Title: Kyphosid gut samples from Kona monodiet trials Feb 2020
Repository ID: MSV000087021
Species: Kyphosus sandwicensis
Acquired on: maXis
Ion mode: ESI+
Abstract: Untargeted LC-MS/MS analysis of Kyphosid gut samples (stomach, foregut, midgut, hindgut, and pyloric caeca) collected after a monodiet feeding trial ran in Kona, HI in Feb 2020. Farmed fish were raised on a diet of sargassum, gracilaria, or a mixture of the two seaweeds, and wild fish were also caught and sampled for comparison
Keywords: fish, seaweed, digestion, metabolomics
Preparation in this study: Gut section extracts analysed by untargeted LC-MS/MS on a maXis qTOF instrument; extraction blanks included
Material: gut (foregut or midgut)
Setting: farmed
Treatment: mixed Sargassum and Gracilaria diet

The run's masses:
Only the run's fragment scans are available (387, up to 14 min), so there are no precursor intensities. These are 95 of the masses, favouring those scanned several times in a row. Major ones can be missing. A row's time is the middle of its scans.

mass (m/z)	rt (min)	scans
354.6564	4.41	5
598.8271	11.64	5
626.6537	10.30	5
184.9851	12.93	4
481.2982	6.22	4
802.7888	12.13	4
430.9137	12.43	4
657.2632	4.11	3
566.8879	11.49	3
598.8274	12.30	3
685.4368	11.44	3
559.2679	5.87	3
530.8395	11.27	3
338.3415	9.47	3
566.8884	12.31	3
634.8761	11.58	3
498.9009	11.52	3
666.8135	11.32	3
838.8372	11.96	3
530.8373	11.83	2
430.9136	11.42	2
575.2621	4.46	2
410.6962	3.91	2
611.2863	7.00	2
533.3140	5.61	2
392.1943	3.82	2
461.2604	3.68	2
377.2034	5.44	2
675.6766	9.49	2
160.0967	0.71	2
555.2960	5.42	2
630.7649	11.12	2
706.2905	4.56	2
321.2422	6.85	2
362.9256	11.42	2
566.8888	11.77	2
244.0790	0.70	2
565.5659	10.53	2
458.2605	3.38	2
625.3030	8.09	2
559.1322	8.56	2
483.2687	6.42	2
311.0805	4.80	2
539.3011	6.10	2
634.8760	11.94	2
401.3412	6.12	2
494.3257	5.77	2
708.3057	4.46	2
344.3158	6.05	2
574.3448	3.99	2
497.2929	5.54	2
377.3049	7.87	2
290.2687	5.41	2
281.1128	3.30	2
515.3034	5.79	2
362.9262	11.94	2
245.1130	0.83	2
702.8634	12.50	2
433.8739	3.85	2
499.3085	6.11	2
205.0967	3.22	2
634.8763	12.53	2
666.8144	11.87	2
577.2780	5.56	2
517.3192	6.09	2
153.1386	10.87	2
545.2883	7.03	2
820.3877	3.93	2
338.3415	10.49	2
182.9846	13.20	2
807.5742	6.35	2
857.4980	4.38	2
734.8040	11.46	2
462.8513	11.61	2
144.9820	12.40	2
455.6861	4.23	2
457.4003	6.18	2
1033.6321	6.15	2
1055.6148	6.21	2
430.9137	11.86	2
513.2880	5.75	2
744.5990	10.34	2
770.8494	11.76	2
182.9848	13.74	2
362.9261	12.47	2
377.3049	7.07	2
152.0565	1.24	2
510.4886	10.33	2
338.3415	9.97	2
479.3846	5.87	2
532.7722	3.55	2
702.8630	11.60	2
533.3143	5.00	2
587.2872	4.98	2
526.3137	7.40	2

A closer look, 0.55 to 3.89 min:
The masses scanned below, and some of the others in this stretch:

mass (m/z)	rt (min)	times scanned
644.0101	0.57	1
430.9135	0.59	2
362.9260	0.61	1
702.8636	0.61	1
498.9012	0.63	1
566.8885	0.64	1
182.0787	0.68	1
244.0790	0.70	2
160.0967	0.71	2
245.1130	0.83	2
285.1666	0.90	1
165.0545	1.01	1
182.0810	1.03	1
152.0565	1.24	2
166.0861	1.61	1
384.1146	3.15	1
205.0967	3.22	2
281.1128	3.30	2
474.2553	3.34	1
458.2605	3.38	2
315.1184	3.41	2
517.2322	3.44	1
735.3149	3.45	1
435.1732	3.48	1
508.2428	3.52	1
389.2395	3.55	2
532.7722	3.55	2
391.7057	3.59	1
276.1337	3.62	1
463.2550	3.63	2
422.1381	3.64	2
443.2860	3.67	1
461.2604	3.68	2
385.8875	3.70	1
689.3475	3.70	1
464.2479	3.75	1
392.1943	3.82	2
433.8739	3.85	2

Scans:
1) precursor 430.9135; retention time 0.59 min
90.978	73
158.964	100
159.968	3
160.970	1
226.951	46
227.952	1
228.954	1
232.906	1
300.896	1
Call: Likely salt cluster ion.

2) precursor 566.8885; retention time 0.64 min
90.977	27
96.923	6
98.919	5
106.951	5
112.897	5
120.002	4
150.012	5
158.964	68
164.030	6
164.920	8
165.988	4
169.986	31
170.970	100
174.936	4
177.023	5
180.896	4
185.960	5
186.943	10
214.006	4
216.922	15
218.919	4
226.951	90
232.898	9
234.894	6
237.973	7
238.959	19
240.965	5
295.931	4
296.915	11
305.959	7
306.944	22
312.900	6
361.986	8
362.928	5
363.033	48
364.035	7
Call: Likely salt cluster ion.

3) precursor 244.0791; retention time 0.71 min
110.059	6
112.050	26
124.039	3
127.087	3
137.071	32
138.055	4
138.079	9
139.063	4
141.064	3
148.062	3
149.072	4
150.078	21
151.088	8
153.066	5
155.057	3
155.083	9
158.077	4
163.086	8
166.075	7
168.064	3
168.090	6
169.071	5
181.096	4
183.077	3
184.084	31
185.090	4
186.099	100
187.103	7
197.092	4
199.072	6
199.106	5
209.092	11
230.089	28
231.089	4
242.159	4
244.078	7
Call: Small ions: 153.066 C7H9N2O2+, 137.071 C7H9N2O+, 112.050 C4H6N3O+.

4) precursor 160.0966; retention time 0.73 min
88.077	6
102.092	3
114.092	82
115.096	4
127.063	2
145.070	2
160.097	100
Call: Likely formula C7H13NO3 ([M+H]+, ion C7H14NO3+).
Ranked candidates for C7H13NO3 [M+H]+: Betonicine, C[N+]1(C)CC(O)CC1C(=O)[O-], p=0.26; 1-ethyl-4-hydroxypyrrolidine-2-carboxylic acid, CCN1CC(O)CC1C(=O)O, p=0.06; 4-hydroxy-1-methylpiperidine-2-carboxylic acid, CN1CCC(O)CC1C(=O)O, p=0.03; none of these, p=0.65
Peak formulas, by exact mass: 160.097: C7H14NO3+ (precursor); 114.092: C6H12NO+ (CH2O2 lost); 88.077: C4H10NO+ (C3H4O2 lost)

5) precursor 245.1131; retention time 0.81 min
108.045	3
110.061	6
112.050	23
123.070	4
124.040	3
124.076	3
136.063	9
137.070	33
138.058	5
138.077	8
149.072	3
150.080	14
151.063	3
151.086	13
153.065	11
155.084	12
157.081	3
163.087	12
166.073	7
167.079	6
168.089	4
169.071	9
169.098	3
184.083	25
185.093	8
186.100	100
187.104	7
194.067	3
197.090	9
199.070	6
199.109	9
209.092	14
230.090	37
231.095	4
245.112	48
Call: Likely Palythine, COC1=C(NCC(=O)O)CC(O)(CO)CC1=N (C10H16N2O5, [M+H]+).
Ranked candidates for C10H16N2O5 [M+H]+: Palythine, COC1=C(NCC(=O)O)CC(O)(CO)CC1=N, p=0.81; none of these, p=0.19
Peak formulas, by exact mass: 245.112: C10H17N2O5+ (precursor); 230.090: C9H14N2O5+•; 209.092: C10H13N2O3+ (2 H2O lost); 185.093: C8H13N2O3+ (C2H4O2 lost); 184.083: C8H12N2O3+•; 163.087: C9H11N2O+; 153.065: C7H9N2O2+ (C3H8O3 lost); 151.086: C8H11N2O+ (C2H6O4 lost); 138.077: C4H12NO4+; 137.070: C7H9N2O+; 110.061: C6H8NO+

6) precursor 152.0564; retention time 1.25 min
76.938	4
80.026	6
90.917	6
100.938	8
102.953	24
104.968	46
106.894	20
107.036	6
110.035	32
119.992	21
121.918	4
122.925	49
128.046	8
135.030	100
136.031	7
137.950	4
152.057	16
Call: Ion formula C5H6N5O+; adduct and structure open. Much of the strong signal is not assigned to this ion.

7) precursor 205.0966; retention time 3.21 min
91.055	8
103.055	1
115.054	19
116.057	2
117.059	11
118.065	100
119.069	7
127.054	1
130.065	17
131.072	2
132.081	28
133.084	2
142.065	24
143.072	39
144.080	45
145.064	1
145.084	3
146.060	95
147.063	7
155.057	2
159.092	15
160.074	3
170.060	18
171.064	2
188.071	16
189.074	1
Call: [M+H]+ of Tryptophan (C11H12N2O2); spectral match. c1(CC(N)C(=O)O)c[nH]c2ccccc12.
Peak formulas, by exact mass: 188.071: C11H10NO2+ (NH3 lost); 170.060: C11H8NO+ (H2O + NH3 lost); 159.092: C10H11N2+ tryptophan immonium; 146.060: C9H8NO+ (C2H5NO lost); 144.080: C10H10N+ (CH3NO2 lost); 143.072: C10H9N+•; 142.065: C10H8N+ (CH5NO2 lost); 132.081: C9H10N+ (C2H3NO2 lost); 130.065: C9H8N+ indolylmethyl (quinolinium); 127.054: C10H7+ (CH6N2O2 lost); 118.065: C8H8N+ (C3H5NO2 lost); 115.054: C9H7+ (C2H6N2O2 lost); 91.055: C7H7+

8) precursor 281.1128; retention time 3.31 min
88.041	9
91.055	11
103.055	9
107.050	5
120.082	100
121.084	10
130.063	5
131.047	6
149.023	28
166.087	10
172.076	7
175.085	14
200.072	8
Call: Likely formula C13H16N2O5 ([M+H]+, ion C13H17N2O5+). This scan alone may not settle the call.
Ranked candidates for C13H16N2O5 [M+H]+: beta-aspartyl-phenylalanine, NC(CC(=O)NC(Cc1ccccc1)C(=O)O)C(=O)O, p=0.48; Asp-Phe, NC(CC(=O)O)C(=O)NC(Cc1ccccc1)C(=O)O, p=0.05; none of these, p=0.47
Peak formulas, by exact mass: 172.076: C11H10NO+; 166.087: C9H12NO2+; 149.023: C8H5O3+; 120.082: C8H10N+; 103.055: C8H7+; 91.055: C7H7+

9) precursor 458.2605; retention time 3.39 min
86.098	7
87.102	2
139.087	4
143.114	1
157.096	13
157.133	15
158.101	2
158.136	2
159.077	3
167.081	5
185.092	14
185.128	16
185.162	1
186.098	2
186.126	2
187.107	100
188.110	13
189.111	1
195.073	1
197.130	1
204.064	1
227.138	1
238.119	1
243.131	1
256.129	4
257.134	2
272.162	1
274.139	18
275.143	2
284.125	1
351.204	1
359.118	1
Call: [M+H]+ of C20H35N5O7; a weak lead is CC(C)CC(NC(=O)C(C)NC(=O)C1CCCN1C(=O)C(N)CO)C(=O)NC(C)C(=O)O or something close to it. Class: Polypeptides.
Peak formulas, by exact mass: 274.139: C11H20N3O5+; 256.129: C11H18N3O4+; 187.107: C8H15N2O3+; 185.128: C9H17N2O2+; 185.092: C8H13N2O3+; 167.081: C8H11N2O2+; 157.133: C8H17N2O+; 139.087: C7H11N2O+

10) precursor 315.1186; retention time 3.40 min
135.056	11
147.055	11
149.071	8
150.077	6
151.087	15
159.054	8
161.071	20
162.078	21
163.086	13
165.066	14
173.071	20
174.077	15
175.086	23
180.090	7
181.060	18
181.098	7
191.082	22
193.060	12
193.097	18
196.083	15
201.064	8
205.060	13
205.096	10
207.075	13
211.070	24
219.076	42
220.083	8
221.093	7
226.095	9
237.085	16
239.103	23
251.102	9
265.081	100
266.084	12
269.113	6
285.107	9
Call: Likely formula C13H18N2O7 ([M+H]+, ion C13H19N2O7+).
Peak formulas, by exact mass: 285.107: C12H17N2O6+ (CH2O lost); 269.113: C12H17N2O5+ (CH2O2 lost); 265.081: C12H13N2O5+; 251.102: C12H15N2O4+ (CH2O2 + H2O lost); 239.103: C11H15N2O4+ (C2H4O3 lost); 221.093: C11H13N2O3+ (C2H6O4 lost); 219.076: C11H11N2O3+; 205.096: C11H13N2O2+; 205.060: C10H9N2O3+; 196.083: C9H12N2O3+•; 193.097: C10H13N2O2+; 193.060: C9H9N2O3+; 191.082: C10H11N2O2+; 181.098: C9H13N2O2+; 181.060: C8H9N2O3+; 175.086: C10H11N2O+; 174.077: C7H12NO4+; 173.071: C10H9N2O+; 165.066: C8H9N2O2+; 163.086: C9H11N2O+; 162.078: C9H10N2O+•; 161.071: C9H9N2O+; 159.054: C9H7N2O+; 151.087: C8H11N2O+; 149.071: C8H9N2O+; 147.055: C8H7N2O+; 135.056: C7H7N2O+

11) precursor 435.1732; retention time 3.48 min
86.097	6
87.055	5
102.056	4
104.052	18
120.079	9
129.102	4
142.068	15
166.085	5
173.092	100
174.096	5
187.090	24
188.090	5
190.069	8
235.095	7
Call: Small ions: 173.092 C7H13N2O3+, 87.055 C3H7N2O+, 86.097 C5H12N+.

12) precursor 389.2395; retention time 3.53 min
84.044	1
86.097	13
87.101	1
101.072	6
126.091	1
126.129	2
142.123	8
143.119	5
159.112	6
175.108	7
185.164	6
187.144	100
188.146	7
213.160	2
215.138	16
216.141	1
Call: Likely formula C17H32N4O6 ([M+H]+, ion C17H33N4O6+).
Peak formulas, by exact mass: 215.138: C10H19N2O3+; 187.144: C9H19N2O2+; 175.108: C7H15N2O3+; 159.112: C7H15N2O2+; 142.123: C8H16NO+; 101.072: C4H9N2O+; 86.097: C5H12N+

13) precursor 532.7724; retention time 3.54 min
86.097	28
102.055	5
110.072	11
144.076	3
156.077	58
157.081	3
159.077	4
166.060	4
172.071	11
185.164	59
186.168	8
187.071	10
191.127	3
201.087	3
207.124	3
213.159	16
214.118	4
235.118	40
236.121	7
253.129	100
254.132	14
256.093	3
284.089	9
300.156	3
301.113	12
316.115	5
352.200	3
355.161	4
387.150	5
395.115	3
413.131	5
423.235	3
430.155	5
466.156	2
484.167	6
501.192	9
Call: Small ions: 172.071 C6H10N3O3+, 156.077 C6H10N3O2+, 102.055 C4H8NO2+.

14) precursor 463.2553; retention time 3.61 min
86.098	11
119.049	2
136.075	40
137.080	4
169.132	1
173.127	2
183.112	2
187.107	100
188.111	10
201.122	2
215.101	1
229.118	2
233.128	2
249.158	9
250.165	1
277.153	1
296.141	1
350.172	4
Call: Likely formula C23H34N4O6 ([M+H]+, ion C23H35N4O6+). Class: Polypeptides.
Ranked candidates for C23H34N4O6 [M+H]+: CCC(C)C(N)C(=O)NC(Cc1ccc(O)cc1)C(=O)N1CCCC1C(=O)NC(C)C(=O)O (in silico), p=0.05; CC(C)CC(N)C(=O)NC(Cc1ccc(O)cc1)C(=O)N1CCCC1C(=O)NC(C)C(=O)O (in silico), p=0.05; none of these, p=0.90
Peak formulas, by exact mass: 187.107: C8H15N2O3+; 136.075: C8H10NO+

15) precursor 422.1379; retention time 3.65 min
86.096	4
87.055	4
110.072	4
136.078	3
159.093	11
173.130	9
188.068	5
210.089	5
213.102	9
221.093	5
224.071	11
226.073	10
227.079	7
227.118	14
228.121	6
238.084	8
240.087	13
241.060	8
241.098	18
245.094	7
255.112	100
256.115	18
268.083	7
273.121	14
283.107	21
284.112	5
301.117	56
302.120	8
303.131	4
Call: Likely formula C19H23N3O6S ([M+H]+, ion C19H24N3O6S+).
Peak formulas, by exact mass: 301.117: C16H17N2O4+; 283.107: C16H15N2O3+; 273.121: C12H19NO6+•; 255.112: C15H15N2O2+; 240.087: C11H14NO5+; 227.118: C14H15N2O+; 226.073: C13H10N2O2+•; 224.071: C14H10NO2+; 221.093: C11H13N2O3+; 213.102: C13H13N2O+; 110.072: C5H8N3+

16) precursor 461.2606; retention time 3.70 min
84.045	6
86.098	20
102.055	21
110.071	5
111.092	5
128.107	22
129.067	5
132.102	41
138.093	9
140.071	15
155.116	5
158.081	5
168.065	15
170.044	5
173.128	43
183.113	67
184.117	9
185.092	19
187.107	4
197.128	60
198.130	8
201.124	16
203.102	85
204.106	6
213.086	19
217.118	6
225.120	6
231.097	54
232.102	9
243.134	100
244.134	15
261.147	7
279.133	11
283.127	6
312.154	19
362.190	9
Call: Likely formula C20H36N4O8 ([M+H]+, ion C20H37N4O8+).
Ranked candidates for C20H36N4O8 [M+H]+: CC(C)CC(NC(=O)C(CCC(=O)O)NC(=O)C(NC(=O)C(N)C(C)C)C(C)O)C(=O)O (in silico), p=0.09; CCC(C)C(NC(=O)C(CCC(=O)O)NC(=O)C(NC(=O)C(N)C(C)C)C(C)O)C(=O)O (in silico), p=0.06; none of these, p=0.85
Peak formulas, by exact mass: 243.134: C11H19N2O4+; 231.097: C9H15N2O5+; 225.120: C6H17N4O5+; 217.118: C9H17N2O4+; 213.086: C9H13N2O4+; 203.102: C8H15N2O4+; 201.124: C9H17N2O3+; 197.128: C10H17N2O2+; 185.092: C8H13N2O3+; 183.113: C9H15N2O2+; 173.128: C8H17N2O2+; 170.044: C7H8NO4+; 168.065: C8H10NO3+; 158.081: C7H12NO3+; 140.071: C7H10NO2+; 132.102: C6H14NO2+; 128.107: C7H14NO+; 111.092: C6H11N2+; 110.071: C5H8N3+; 102.055: C4H8NO2+; 84.045: C4H6NO+

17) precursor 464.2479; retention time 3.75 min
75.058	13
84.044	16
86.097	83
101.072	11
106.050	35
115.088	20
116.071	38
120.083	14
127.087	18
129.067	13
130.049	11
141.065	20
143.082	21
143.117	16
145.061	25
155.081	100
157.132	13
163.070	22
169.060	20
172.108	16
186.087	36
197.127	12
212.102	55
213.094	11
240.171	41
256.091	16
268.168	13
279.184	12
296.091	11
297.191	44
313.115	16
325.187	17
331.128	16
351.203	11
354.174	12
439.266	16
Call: Likely formula C20H35N5O6 ([M+Na]+, ion C20H35N5NaO6+). This ion alone may not settle the call.
Peak formulas, by exact mass: 354.174: C13H25N5NaO5+; 351.203: C17H27N4O4+; 325.187: C15H25N4O4+; 313.115: C12H17N4O6+; 268.168: C16H23NNaO+; 240.171: C12H22N3O2+; 186.087: C7H12N3O3+; 172.108: C7H14N3O2+; 169.060: C5H7N5O2+•; 155.081: C7H11N2O2+; 145.061: C5H9N2O3+; 143.117: C7H15N2O+; 143.082: C6H11N2O2+; 141.065: C6H9N2O2+; 130.049: C5H8NO3+; 127.087: C6H11N2O+; 116.071: C5H10NO2+; 106.050: C3H8NO3+; 101.072: C4H9N2O+; 84.044: C4H6NO+

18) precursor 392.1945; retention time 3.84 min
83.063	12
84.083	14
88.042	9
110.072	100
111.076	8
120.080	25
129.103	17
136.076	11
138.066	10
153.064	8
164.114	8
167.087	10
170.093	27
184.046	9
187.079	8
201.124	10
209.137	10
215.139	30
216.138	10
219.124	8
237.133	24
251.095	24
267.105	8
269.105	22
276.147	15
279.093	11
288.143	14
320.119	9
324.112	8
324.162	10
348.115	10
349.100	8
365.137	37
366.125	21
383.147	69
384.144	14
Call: Small ions: 170.093 C7H12N3O2+, 138.066 C6H8N3O+, 136.076 C8H10NO+, 120.080 C8H10N+. Possible markers: 120.080 (phenylalanine immonium).

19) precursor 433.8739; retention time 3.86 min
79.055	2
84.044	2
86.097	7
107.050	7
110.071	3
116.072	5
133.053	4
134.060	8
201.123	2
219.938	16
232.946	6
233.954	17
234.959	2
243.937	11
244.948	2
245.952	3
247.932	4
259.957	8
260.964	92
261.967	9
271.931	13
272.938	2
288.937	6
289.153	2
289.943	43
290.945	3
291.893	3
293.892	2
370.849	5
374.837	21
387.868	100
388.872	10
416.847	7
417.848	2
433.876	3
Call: Ion formula C14H10BrClNO2S3+; adduct and structure open.
Peak formulas, by exact mass: 433.876: C14H10BrClNO2S3+ (precursor); 416.847: C14H7BrClO2S3+ (NH3 lost); 387.868: C13H8BrClNS3+ (CH2O2 lost); 374.837: C12H5BrClOS3+ (C2H5NO lost); 134.060: C8H8NO+

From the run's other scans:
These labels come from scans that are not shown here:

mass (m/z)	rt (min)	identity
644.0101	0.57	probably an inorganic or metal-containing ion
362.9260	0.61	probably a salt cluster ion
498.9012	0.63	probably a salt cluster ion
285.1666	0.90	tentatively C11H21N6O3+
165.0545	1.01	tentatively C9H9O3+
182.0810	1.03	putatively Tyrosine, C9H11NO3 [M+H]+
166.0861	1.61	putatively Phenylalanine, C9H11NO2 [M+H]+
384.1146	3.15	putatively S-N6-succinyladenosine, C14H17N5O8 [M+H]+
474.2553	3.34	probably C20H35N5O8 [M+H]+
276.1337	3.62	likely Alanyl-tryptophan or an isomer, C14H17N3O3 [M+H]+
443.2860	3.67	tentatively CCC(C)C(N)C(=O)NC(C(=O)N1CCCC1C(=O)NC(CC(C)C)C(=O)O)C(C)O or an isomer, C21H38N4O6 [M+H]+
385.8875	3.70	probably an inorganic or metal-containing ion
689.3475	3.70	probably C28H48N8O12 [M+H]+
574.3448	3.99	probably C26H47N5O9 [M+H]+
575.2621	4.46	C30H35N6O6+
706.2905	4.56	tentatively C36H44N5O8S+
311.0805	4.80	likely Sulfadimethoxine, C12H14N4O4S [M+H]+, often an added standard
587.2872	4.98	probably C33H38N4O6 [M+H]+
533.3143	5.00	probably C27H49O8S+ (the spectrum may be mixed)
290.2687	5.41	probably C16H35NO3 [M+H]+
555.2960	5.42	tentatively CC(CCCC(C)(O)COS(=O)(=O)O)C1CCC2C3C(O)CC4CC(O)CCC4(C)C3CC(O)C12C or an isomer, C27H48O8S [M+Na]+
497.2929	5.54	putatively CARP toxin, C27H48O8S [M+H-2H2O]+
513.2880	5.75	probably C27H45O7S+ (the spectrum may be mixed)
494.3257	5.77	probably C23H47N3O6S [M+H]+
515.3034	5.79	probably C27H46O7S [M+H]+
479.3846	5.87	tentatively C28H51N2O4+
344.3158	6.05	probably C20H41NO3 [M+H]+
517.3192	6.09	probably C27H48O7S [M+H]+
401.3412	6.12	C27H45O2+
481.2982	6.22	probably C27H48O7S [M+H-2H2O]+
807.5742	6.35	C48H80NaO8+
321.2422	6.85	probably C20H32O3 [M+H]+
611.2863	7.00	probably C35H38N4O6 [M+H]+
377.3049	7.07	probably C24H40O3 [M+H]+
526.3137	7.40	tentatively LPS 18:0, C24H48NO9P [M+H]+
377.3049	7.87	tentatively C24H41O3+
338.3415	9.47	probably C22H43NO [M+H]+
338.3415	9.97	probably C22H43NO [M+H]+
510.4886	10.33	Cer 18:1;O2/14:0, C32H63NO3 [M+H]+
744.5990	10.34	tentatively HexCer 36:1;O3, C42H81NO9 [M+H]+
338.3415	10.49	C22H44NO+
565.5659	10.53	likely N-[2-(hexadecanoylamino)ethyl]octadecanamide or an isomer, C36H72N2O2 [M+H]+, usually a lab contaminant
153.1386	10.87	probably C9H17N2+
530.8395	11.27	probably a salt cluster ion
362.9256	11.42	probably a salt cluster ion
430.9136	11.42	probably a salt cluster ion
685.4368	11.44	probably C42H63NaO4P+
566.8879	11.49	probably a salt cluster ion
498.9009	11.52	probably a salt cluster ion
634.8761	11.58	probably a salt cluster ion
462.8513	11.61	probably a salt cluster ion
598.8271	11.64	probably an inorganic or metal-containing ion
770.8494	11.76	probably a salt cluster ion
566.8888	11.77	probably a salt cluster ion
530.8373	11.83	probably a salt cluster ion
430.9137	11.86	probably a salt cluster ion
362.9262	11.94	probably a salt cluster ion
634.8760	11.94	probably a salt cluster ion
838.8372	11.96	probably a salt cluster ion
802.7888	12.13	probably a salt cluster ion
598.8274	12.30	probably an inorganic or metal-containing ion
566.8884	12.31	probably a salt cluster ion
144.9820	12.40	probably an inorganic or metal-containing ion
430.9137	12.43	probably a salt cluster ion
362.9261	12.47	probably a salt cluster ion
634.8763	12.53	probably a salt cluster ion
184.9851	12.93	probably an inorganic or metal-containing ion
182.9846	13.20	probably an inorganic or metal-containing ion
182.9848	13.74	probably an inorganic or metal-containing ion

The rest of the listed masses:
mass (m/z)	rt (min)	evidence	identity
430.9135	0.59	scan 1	probably a salt cluster ion
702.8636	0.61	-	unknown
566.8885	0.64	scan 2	probably a salt cluster ion
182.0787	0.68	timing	probably [M+Na]+ of the molecule that gives 160.0967 (C7H13NO3)
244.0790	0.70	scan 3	unknown
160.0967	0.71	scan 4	probably C7H13NO3 [M+H]+
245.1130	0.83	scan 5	likely Palythine, C10H16N2O5 [M+H]+
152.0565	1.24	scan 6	probably C5H6N5O+ (the spectrum may be mixed)
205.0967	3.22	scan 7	putatively Tryptophan, C11H12N2O2 [M+H]+
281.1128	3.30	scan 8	probably C13H16N2O5 [M+H]+
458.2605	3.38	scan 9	tentatively CC(C)CC(NC(=O)C(C)NC(=O)C1CCCN1C(=O)C(N)CO)C(=O)NC(C)C(=O)O or an isomer, C20H35N5O7 [M+H]+
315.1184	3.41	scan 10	probably C13H18N2O7 [M+H]+
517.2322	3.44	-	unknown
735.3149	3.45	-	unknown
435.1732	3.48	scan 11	unknown
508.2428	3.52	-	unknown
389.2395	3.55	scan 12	probably C17H32N4O6 [M+H]+
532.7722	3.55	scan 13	unknown
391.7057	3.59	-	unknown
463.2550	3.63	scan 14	probably C23H34N4O6 [M+H]+
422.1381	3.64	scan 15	probably C19H23N3O6S [M+H]+
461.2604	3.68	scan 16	probably C20H36N4O8 [M+H]+
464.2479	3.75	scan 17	probably C20H35N5O6 [M+Na]+
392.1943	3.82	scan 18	unknown
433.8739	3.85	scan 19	C14H10BrClNO2S3+
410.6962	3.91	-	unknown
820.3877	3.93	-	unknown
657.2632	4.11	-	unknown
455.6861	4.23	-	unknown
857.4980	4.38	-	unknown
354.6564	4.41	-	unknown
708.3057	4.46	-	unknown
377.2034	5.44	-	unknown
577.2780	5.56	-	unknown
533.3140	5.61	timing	probably [M+H]+ of the molecule that gives 497.2929 (putatively CARP toxin)
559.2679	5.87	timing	probably [M+2Na-H]+ of the molecule that gives 515.3034 (C27H46O7S)
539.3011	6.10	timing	probably [M+Na]+ of the molecule that gives 517.3192 (C27H48O7S)
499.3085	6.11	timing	probably [M+H-H2O]+ of the molecule that gives 517.3192 (C27H48O7S)
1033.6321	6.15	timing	probably [2M+H]+ of the molecule that gives 517.3192 (C27H48O7S)
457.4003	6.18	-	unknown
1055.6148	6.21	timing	probably [2M+Na]+ of the molecule that gives 481.2982 (C27H48O7S)
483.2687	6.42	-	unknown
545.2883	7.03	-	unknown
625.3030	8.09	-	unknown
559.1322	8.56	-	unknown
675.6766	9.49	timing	probably [2M+H]+ of the molecule that gives 338.3415 (C22H43NO)
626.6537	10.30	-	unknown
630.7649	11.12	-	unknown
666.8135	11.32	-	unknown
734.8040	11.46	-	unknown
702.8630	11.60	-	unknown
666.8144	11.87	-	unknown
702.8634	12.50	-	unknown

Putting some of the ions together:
- At 0.71 min, 2 masses probably come from one molecule, C7H13NO3: 160.0967 [M+H]+ and 182.0787 [M+Na]+.
- At 5.54 min, 2 masses probably come from one molecule, putatively CARP toxin (C27H48O8S): 497.2929 [M+H-2H2O]+ and 533.3140 [M+H]+.
- At 5.79 min, 2 masses probably come from one molecule, C27H46O7S: 515.3034 [M+H]+ and 559.2679 [M+2Na-H]+.
- At 6.09 min, 4 masses probably come from one molecule, C27H48O7S: 517.3192 [M+H]+, 539.3011 [M+Na]+, 499.3085 [M+H-H2O]+ and 1033.6321 [2M+H]+.
- At 6.22 min, 2 masses probably come from one molecule, C27H48O7S: 481.2982 [M+H-2H2O]+ and 1055.6148 [2M+Na]+.
- At 9.47 min, 2 masses probably come from one molecule, C22H43NO: 338.3415 [M+H]+ and 675.6766 [2M+H]+.